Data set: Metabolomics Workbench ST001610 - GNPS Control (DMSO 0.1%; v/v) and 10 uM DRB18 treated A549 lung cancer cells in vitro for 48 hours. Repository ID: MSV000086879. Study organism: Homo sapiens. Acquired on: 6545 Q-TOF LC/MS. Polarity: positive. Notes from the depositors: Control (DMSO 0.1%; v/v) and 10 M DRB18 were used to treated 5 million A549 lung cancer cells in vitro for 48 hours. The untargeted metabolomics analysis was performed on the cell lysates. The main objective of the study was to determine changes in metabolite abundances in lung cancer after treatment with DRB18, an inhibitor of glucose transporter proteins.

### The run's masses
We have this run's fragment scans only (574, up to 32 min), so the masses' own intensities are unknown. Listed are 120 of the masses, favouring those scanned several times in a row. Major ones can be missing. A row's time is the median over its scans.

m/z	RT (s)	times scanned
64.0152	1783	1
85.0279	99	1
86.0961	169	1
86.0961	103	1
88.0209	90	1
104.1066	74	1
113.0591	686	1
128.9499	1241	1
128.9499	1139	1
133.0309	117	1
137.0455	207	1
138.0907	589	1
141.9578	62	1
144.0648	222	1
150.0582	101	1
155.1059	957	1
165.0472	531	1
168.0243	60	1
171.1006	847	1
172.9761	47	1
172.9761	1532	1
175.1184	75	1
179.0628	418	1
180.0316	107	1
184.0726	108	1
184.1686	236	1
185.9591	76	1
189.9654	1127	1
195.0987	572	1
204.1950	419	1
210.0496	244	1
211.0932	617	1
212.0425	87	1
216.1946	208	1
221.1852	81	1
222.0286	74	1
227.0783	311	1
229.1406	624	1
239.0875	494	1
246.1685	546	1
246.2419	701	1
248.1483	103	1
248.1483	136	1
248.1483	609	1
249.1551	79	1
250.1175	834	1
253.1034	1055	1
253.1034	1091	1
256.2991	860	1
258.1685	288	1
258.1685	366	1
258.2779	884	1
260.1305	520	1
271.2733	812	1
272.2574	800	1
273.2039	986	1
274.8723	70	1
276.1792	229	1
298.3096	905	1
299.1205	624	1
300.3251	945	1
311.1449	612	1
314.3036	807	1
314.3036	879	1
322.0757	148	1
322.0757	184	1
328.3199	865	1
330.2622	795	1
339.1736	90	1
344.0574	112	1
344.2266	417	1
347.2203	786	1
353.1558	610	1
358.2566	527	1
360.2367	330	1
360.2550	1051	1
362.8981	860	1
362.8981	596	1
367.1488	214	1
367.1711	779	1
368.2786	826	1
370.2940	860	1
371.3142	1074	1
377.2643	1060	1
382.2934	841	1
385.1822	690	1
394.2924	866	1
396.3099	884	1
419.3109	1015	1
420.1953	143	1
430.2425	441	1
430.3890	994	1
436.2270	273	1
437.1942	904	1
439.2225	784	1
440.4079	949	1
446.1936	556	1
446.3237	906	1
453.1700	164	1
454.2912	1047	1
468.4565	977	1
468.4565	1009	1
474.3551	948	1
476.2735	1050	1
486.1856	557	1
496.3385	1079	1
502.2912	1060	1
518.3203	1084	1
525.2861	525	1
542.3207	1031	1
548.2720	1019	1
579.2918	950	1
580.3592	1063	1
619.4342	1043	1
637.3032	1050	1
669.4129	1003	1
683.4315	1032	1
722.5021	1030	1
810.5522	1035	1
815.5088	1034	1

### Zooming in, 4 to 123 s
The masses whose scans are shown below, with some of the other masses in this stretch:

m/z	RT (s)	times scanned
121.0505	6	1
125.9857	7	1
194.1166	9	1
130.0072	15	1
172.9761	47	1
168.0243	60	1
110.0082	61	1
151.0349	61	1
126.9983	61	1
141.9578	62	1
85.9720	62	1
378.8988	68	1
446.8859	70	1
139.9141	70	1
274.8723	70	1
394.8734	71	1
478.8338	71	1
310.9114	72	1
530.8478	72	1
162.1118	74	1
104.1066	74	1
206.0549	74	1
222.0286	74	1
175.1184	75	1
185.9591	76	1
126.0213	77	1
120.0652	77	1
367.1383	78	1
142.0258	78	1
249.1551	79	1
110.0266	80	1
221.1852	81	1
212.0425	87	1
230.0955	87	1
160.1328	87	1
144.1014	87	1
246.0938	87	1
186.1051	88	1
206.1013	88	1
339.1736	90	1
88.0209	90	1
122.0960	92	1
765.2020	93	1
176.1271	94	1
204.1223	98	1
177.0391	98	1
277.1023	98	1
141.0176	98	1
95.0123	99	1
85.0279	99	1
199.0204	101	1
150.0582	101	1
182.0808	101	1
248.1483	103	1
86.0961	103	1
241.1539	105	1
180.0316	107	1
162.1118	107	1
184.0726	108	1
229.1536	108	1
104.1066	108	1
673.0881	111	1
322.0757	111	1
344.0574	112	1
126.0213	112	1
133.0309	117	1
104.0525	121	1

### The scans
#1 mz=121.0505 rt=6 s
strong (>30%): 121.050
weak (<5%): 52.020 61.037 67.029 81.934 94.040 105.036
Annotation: Tentative composition C5H5N4+. The call may need more than this one scan. (p = 0.69).
Possible structures for C5H4N4 [M+H]+ (probability): 0.43 Purine, c1ncc2nc[nH]c2n1; 0.07 2-(1H-azirin-2-yl)-1,3,5-triazine, C1=C(c2ncncn2)N1; 0.03 2,4,7,8-tetrazabicyclo[4.2.1]nona-1(8),2,4,6(9)-tetraene, C1=NC=Nc2cc1[nH]n2; 0.03 1H-pyrrolo[2,3-d]imidazol-5-imine, N=C1C=c2[nH]cnc2=N1; 0.44 something else
Fragment ions: 67.029: C3H3N2+ (C2H2N2 lost); 94.040: C4H4N3+ (HCN lost); 121.050: C5H5N4+ (precursor)

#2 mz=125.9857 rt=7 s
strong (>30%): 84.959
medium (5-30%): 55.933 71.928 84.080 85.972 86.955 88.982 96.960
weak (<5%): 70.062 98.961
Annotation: Reads as inorganic or metal-containing ion. (p = 0.80)

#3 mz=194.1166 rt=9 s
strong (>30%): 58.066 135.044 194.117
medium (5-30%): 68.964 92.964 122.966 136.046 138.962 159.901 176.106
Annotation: C11H16NO2+; most likely C11H15NO2 as [M+H]+. No structure assigned. (p = 0.93).
Fragment ions: 58.066: C3H8N+; 135.044: C8H7O2+ (C3H9N lost); 176.106: C11H14NO+ (H2O lost); 194.117: C11H16NO2+ (precursor)

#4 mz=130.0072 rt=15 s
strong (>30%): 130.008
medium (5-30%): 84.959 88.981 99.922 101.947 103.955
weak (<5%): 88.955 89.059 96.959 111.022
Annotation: Reads as inorganic or metal-containing ion. (p = 0.80)

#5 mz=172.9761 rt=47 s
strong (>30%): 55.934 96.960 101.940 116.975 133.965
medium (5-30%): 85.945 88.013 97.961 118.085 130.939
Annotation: Reads as inorganic or metal-containing ion. (p = 0.80)

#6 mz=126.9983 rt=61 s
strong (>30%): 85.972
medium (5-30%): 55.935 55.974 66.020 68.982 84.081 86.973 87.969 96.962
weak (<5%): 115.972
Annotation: Reads as inorganic or metal-containing ion. (p = 0.80)

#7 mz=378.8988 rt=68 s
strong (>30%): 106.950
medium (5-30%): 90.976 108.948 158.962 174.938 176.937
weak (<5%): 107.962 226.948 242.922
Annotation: Reads as inorganic or metal-containing ion. (p = 0.80)

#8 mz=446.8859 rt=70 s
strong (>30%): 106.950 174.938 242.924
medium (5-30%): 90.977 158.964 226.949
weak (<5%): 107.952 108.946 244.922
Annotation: Reads as inorganic or metal-containing ion. (p = 0.80)

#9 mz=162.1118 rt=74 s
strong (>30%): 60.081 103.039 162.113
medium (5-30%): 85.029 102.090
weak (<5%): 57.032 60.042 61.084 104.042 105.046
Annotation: The ion is C7H16NO3+. (p = 1.00).
Fragment ions: 57.032: C3H5O+; 60.081: C3H10N+; 85.029: C4H5O2+; 102.090: C5H12NO+ (C2H4O2 lost); 103.039: C4H7O3+ (C3H9N lost); 162.113: C7H16NO3+ (precursor)

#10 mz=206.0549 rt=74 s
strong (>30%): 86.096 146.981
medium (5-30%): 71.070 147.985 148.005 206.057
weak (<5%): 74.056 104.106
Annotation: [M+Na]+ of C5H14NO4P, probably Phosphocholine, C[N+](C)(C)CCOP(=O)([O-])O. (p = 0.88).
Possible structures for C5H14NO4P [M+Na]+ (probability): 0.88 Phosphocholine, C[N+](C)(C)CCOP(=O)([O-])O; 0.12 something else
Fragment ions: 86.096: C5H12N+; 146.981: C2H5NaO4P+ (C3H9N lost); 206.057: C5H14NNaO4P+ (precursor)

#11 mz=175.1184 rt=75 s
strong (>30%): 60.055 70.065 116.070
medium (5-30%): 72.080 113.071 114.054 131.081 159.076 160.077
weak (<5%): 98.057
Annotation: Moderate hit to Arginine, N=C(N)NCCCC(N)C(=O)O; C6H14N4O2 as [M+H]+. The formula is firmer than the structure.
Fragment ions: 70.065: C4H8N+; 72.080: C4H10N+; 116.070: C5H10NO2+ (CH5N3 lost)

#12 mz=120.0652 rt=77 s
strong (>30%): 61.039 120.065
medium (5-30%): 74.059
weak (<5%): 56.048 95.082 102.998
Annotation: C4H10NO3+; most likely C4H9NO3 as [M+H]+. No structure assigned.

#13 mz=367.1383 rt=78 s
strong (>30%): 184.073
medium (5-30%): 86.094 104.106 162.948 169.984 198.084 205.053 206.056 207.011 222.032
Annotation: Elutes with scan 10, and together they fit one molecule, C5H14NO4P, as [M+Na]+ there and [2M+H]+ here. That would make the ion C10H29N2O8P2+.
Fragment ions: 104.106: C5H14NO+; 184.073: C5H15NO4P+; 206.056: C7H13NO4P+

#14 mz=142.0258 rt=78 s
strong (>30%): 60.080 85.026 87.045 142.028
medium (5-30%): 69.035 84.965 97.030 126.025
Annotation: Tentative composition C2H9NO4P+. Some main peaks are unassigned, so the spectrum may be mixed.

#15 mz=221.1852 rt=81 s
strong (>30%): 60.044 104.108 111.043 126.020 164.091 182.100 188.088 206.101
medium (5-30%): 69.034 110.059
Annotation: Small ions: 104.108 C5H14NO+, 60.044 C2H6NO+. No formula scored well. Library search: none.

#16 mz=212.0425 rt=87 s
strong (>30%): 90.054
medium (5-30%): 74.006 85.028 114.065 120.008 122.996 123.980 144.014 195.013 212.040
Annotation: [M+H]+ of C4H10N3O5P; best candidate, uncertain: Phosphocreatine, CN(CC(=O)O)C(=N)NP(=O)(O)O. (p = 0.58).
Possible structures for C4H10N3O5P [M+H]+ (probability): 0.58 Phosphocreatine, CN(CC(=O)O)C(=N)NP(=O)(O)O; 0.03 3-[[amino-(phosphonoamino)methylidene]amino]propanoic acid, NC(=NCCC(=O)O)NP(=O)(O)O; 0.39 something else
Fragment ions: 90.054: C3H8NO2+; 123.980: CH3NO4P+ (C3H8N2O lost)

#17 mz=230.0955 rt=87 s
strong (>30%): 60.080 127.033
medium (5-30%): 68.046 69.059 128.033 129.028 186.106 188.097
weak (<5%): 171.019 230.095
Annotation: C9H16N3O2S, seen as [M]+. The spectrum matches Ergothioneine, C[N+](C)(C)C(Cc1c[nH]c(=S)[nH]1)C(=O)O (MSI level 2).
Fragment ions: 60.080: C3H10N+ protonated trimethylamine; 127.033: C5H7N2S+; 186.106: C8H16N3S+ (CO2 lost); 230.095: C9H16N3O2S+ (precursor)

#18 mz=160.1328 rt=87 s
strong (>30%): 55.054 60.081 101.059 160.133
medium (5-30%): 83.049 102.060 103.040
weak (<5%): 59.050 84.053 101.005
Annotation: The ion is C8H18NO2+. (p = 1.00).
Fragment ions: 55.054: C4H7+; 59.050: C3H7O+; 60.081: C3H10N+; 83.049: C5H7O+; 101.059: C5H9O2+ (C3H9N lost); 160.133: C8H18NO2+ (precursor)

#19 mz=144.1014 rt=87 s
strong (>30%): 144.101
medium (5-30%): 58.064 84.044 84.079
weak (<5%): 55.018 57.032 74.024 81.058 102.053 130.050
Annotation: The ion is C7H14NO2+. (p = 0.98).
Fragment ions: 55.018: C3H3O+ (C4H11NO lost); 58.064: C3H8N+ (C4H6O2 lost); 74.024: C2H4NO2+ (C5H10 lost); 84.044: C4H6NO+ (C3H8O lost); 144.101: C7H14NO2+ (precursor)

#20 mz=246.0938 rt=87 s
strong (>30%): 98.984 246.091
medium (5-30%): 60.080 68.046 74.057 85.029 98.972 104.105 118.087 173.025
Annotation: Small ions: 118.087 C5H12NO2+, 60.080 C3H10N+. Tentative formulas, best first: C8H17NNaO6+ 0.23. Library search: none.

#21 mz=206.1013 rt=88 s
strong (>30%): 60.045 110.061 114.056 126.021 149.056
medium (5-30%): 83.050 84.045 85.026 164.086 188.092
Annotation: The ion is C8H16NO5+. (p = 0.99).
Possible structures for C8H15NO5 [M+H]+ (probability): 0.25 2-(Acetylamino)-2,6-Dideoxy-Alpha-Galactopyranose, CC(=O)NC1C(O)OC(C)C(O)C1O; 0.10 1-Deoxy-N-acetylglucosamine, CC(=O)NC1COC(CO)C(O)C1O; 0.05 N-(3,4,5-trihydroxy-6-methyloxan-2-yl)acetamide, CC(=O)NC1OC(C)C(O)C(O)C1O; 0.60 something else
Fragment ions: 60.045: C2H6NO+; 83.050: C5H7O+; 84.045: C4H6NO+; 110.061: C6H8NO+; 188.092: C8H14NO4+ (H2O lost)

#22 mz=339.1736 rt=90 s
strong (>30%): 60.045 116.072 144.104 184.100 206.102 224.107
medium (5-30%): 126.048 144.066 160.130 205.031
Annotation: Small ions: 144.066 C6H10NO3+, 60.045 C2H6NO+. No formula scored well. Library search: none.

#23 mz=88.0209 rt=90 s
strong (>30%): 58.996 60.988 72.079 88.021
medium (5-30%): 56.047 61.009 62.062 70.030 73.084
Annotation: Tentative composition C3H6NS+.

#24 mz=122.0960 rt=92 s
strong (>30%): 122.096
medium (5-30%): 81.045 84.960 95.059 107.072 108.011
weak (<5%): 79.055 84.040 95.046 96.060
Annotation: C8H12N+; most likely C8H11N as [M+H]+. No structure assigned.

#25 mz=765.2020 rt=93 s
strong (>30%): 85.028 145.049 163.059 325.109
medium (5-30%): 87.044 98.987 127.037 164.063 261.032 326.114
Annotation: Small ions: 87.044 C4H7O2+, 85.028 C4H5O2+. No formula scored well. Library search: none.

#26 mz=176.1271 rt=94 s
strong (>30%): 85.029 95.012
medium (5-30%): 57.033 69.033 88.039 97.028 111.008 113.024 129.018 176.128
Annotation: The ion is C8H18NO3+.

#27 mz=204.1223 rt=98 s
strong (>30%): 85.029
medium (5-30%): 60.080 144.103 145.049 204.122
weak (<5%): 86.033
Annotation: [M]+, C9H18NO4, CC(=O)OC(CC(=O)O)C[N+](C)(C)C, Acetylcarnitine [level 2] Lipid shorthand: CAR 2:0.
Fragment ions: 60.080: C3H10N+ protonated trimethylamine; 85.029: C4H5O2+ acylcarnitine marker; 144.103: C7H14NO2+ (C2H4O2 lost); 145.049: C6H9O4+ (C3H9N lost); 204.122: C9H18NO4+ (precursor)

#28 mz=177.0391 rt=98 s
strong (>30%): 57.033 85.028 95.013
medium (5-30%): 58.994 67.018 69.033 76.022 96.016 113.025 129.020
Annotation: [M+H]+ of C6H8O6, probably Ascorbic acid, O=C1OC(C(O)CO)C(O)=C1O. A better scan would help confirm this. (p = 0.79).
Possible structures for C6H8O6 [M+H]+ (probability): 0.79 Ascorbic acid, O=C1OC(C(O)CO)C(O)=C1O; 0.03 3,4,5-trihydroxy-2-(hydroxymethyl)-2,3-dihydropyran-6-one, O=C1OC(CO)C(O)C(O)=C1O; 0.18 something else
Fragment ions: 57.033: C3H5O+; 67.018: C4H3O+; 69.033: C4H5O+; 85.028: C4H5O2+ (C2H4O4 lost); 95.013: C5H3O2+

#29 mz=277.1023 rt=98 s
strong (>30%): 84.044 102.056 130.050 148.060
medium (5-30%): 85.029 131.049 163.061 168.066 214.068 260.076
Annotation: .gamma.-Glutamyl-L-glutamic Acid, C10H16N2O7, [M+H]+, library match (level 2). SMILES NC(CCC(=O)NC(CCC(=O)O)C(=O)O)C(=O)O.
Fragment ions: 84.044: C4H6NO+; 85.029: C4H5O2+; 102.056: C4H8NO2+; 130.050: C5H8NO3+; 131.049: C9H7O+; 148.060: C5H10NO4+; 163.061: C6H11O5+; 168.066: C8H10NO3+; 260.076: C10H14NO7+ (NH3 lost)

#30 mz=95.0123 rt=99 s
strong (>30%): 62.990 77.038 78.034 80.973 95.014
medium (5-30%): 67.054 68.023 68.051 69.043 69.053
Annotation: Tentative composition C5H3O2+. May be an in-source fragment. Some main peaks are unassigned, so the spectrum may be mixed.

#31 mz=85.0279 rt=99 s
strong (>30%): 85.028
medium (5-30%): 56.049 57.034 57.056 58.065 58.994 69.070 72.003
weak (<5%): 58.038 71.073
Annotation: The ion is C4H5O2+. May be an in-source fragment.

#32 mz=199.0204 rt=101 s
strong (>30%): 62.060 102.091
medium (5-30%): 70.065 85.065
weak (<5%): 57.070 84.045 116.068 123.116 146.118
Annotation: Comes out with scan 28, and together they fit one molecule, C6H8O6, as [M+H]+ there and [M+Na]+ here. The ion is then C6H8NaO6+.

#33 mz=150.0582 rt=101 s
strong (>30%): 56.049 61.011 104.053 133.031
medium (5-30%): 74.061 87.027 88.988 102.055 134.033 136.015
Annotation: Putatively Methionine (C5H11NO2S, [M+H]+): CSCCC(N)C(=O)O Stereochemistry is not determined.
Fragment ions: 56.049: C3H6N+ (C2H6O2S lost); 61.011: C2H5S+ (C3H7NO2 lost); 74.061: C3H8NO+ (C2H4OS lost); 87.027: C4H7S+ (CH5NO2 lost); 102.055: C4H8NO2+ (CH4S lost); 104.053: C4H10NS+ (CH2O2 lost); 133.031: C5H9O2S+ (NH3 lost)

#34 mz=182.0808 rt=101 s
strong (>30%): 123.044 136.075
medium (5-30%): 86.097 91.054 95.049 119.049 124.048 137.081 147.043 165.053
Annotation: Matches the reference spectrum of Tyrosine. Formula C9H11NO3, ion [M+H]+, structure NC(Cc1ccc(O)cc1)C(=O)O.
Fragment ions: 91.054: C7H7+ (C2H5NO3 lost); 95.049: C6H7O+ (C3H5NO2 lost); 119.049: C8H7O+ (CH5NO2 lost); 123.044: C7H7O2+ (C2H5NO lost); 136.075: C8H10NO+ (CH2O2 lost); 147.043: C9H7O2+ (H2O + NH3 lost); 165.053: C9H9O3+ (NH3 lost)

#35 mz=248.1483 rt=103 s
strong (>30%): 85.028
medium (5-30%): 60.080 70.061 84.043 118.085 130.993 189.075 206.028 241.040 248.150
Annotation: [M+H]+ of CAR 4:0;O, C11H21NO5 (rule-based lipid annotation). The places of the oxygens and of any double bond are not determined.
Fragment ions: 60.080: C3H10N+; 85.028: C4H5O2+; 189.075: C8H13O5+ (C3H9N lost); 248.150: C11H22NO5+ (precursor)

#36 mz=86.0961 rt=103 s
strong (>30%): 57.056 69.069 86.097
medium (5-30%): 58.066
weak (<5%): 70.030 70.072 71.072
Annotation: C5H12N+; most likely C5H11N as [M+H]+. No structure assigned. (p = 0.82).
Fragment ions: 58.066: C3H8N+ (C2H4 lost); 69.069: C5H9+ (NH3 lost); 86.097: C5H12N+ (precursor)

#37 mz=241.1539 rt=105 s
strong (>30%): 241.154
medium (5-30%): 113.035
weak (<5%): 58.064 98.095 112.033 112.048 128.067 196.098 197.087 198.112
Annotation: Tentative composition C12H21N2O3+. The call may need more than this one scan.

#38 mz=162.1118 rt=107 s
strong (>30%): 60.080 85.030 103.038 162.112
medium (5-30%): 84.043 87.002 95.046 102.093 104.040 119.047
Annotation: Tentative composition C7H16NO3+. The call may need more than this one scan. (p = 0.77).
Fragment ions: 60.080: C3H10N+; 103.038: C4H7O3+ (C3H9N lost); 162.112: C7H16NO3+ (precursor)

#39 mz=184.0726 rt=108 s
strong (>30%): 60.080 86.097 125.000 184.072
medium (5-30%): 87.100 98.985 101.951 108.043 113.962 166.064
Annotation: The ion is C5H15NO4P+. (p = 0.99).
Fragment ions: 60.080: C3H10N+; 86.097: C5H12N+ (H3PO4 lost); 98.985: H4O4P+ (C5H11N lost); 125.000: C2H6O4P+ (C3H9N lost); 166.064: C5H13NO3P+ (H2O lost); 184.072: C5H15NO4P+ (precursor)

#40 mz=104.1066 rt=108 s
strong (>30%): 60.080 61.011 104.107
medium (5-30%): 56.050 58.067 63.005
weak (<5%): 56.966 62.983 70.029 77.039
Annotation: Tentative composition C5H14NO+. Another ion of the same compound would help confirm this. (p = 0.87).
Fragment ions: 56.050: C3H6N+; 60.080: C3H10N+ (C2H4O lost); 104.107: C5H14NO+ (precursor)

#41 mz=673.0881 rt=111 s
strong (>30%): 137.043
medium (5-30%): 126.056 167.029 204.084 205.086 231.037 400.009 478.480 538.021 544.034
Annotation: Small ions: 126.056 C6H8NO2+. No formula scored well. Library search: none.

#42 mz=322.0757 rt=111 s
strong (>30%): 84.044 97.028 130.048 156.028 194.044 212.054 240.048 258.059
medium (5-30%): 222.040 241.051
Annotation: C11H16NO10+; most likely C11H15NO10 as [M+H]+. No structure assigned. (p = 0.96).
Fragment ions: 84.044: C4H6NO+; 97.028: C5H5O2+; 156.028: C6H6NO4+; 194.044: C9H8NO4+; 212.054: C9H10NO5+; 222.040: C10H8NO5+; 258.059: C10H12NO7+ (CH2O2 + H2O lost)

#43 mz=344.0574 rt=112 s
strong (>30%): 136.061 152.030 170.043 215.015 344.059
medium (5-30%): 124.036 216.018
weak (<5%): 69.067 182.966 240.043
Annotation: Appears at about the same time as scan 42, and the two masses fit one molecule, C11H15NO10, as [M+H]+ there and [M+Na]+ here. That would make the ion C11H15NNaO10+.
Fragment ions: 124.036: C4H7NNaO2+; 136.061: C4H10NO4+; 170.043: C5H9NNaO4+; 215.015: C6H8NaO7+; 344.059: C11H15NNaO10+ (precursor)

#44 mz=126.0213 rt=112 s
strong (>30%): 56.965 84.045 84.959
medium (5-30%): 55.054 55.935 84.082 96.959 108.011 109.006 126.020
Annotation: Tentative composition C2H8NO3S+. The call may need more than this one scan. Some main peaks are unassigned, so the spectrum may be mixed.

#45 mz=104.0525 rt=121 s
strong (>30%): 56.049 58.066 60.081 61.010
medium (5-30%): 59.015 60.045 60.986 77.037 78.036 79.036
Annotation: Tentative composition C4H10NS+. The call may need more than this one scan. (p = 0.81).
Possible structures for C4H9NS [M+H]+ (probability): 0.11 CSCCC=N (in silico); 0.05 1-(methylsulfanylmethyl)aziridine, CSCN1CC1; 0.05 N-(methylsulfanylmethyl)ethenamine, C=CNCSC; 0.79 something else
Fragment ions: 56.049: C3H6N+ (CH4S lost); 58.066: C3H8N+ (CH2S lost); 60.081: C3H10N+ (CS lost); 61.010: C2H5S+ (C2H5N lost)

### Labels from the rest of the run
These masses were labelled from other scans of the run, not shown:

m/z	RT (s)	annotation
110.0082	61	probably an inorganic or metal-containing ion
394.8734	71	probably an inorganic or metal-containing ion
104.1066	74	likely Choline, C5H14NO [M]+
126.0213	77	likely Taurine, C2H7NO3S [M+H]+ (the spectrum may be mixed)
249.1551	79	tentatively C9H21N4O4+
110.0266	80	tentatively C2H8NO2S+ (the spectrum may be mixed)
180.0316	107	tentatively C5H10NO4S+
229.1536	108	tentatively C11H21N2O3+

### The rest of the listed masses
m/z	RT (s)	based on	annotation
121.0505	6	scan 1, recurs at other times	tentatively C5H5N4+ (perhaps background, or a peak's tail)
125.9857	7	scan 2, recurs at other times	probably an inorganic or metal-containing ion (perhaps background, or a peak's tail)
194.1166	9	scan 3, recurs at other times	probably C11H15NO2 [M+H]+ (perhaps background, or a peak's tail)
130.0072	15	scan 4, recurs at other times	probably an inorganic or metal-containing ion (perhaps background, or a peak's tail)
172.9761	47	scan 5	probably an inorganic or metal-containing ion
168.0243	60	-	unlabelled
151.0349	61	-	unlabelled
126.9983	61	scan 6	probably an inorganic or metal-containing ion
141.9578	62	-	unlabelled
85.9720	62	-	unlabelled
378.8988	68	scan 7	probably an inorganic or metal-containing ion
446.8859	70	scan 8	probably an inorganic or metal-containing ion
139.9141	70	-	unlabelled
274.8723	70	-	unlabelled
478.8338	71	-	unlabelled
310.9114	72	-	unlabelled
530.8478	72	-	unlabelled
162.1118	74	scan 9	C7H16NO3+
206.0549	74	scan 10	likely Phosphocholine, C5H14NO4P [M+Na]+
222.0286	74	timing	probably [M+K]+ of the molecule that gives 206.0549 (likely Phosphocholine)
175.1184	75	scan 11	tentatively Arginine or an isomer, C6H14N4O2 [M+H]+
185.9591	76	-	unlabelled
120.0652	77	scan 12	probably C4H9NO3 [M+H]+
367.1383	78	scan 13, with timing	probably [2M+H]+ of the molecule that gives 206.0549 (likely Phosphocholine)
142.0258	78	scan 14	tentatively C2H9NO4P+ (the spectrum may be mixed)
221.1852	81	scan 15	unlabelled
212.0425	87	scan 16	tentatively Phosphocreatine, C4H10N3O5P [M+H]+
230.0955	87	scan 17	putatively Ergothioneine, C9H16N3O2S [M]+
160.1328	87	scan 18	C8H18NO2+
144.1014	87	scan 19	C7H14NO2+
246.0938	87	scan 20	unlabelled
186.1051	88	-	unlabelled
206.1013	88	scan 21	C8H16NO5+
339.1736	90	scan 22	unlabelled
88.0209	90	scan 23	tentatively C3H6NS+
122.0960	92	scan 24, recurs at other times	probably C8H11N [M+H]+ (perhaps background, or a peak's tail)
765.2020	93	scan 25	unlabelled
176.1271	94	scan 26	probably C8H18NO3+
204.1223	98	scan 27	putatively Acetylcarnitine, C9H18NO4 [M]+
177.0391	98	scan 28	likely Ascorbic acid, C6H8O6 [M+H]+
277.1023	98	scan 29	putatively .gamma.-Glutamyl-L-glutamic Acid, C10H16N2O7 [M+H]+
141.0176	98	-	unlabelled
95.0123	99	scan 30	tentatively C5H3O2+ (the spectrum may be mixed)
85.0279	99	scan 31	probably C4H5O2+
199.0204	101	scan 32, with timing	probably [M+Na]+ of the molecule that gives 177.0391 (likely Ascorbic acid)
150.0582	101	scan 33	putatively Methionine, C5H11NO2S [M+H]+
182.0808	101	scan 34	putatively Tyrosine, C9H11NO3 [M+H]+
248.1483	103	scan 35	CAR 4:0;O, C11H21NO5 [M+H]+
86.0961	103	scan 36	probably C5H11N [M+H]+
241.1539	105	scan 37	tentatively C12H21N2O3+
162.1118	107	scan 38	tentatively C7H16NO3+
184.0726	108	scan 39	C5H15NO4P+
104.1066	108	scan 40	tentatively C5H14NO+
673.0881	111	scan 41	unlabelled
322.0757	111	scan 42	probably C11H15NO10 [M+H]+
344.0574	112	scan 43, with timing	probably [M+Na]+ of the molecule that gives 322.0757 (C11H15NO10)
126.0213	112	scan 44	tentatively C2H8NO3S+ (the spectrum may be mixed)
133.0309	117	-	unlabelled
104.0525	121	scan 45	tentatively C4H10NS+

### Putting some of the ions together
- At 74 s, 3 masses probably come from one molecule, likely Phosphocholine (C5H14NO4P): 206.0549 [M+Na]+, 222.0286 [M+K]+ and 367.1383 [2M+H]+.
- At 98 s, 2 masses probably come from one molecule, likely Ascorbic acid (C6H8O6): 177.0391 [M+H]+ and 199.0204 [M+Na]+.
- At 111 s, 2 masses probably come from one molecule, C11H15NO10: 322.0757 [M+H]+ and 344.0574 [M+Na]+.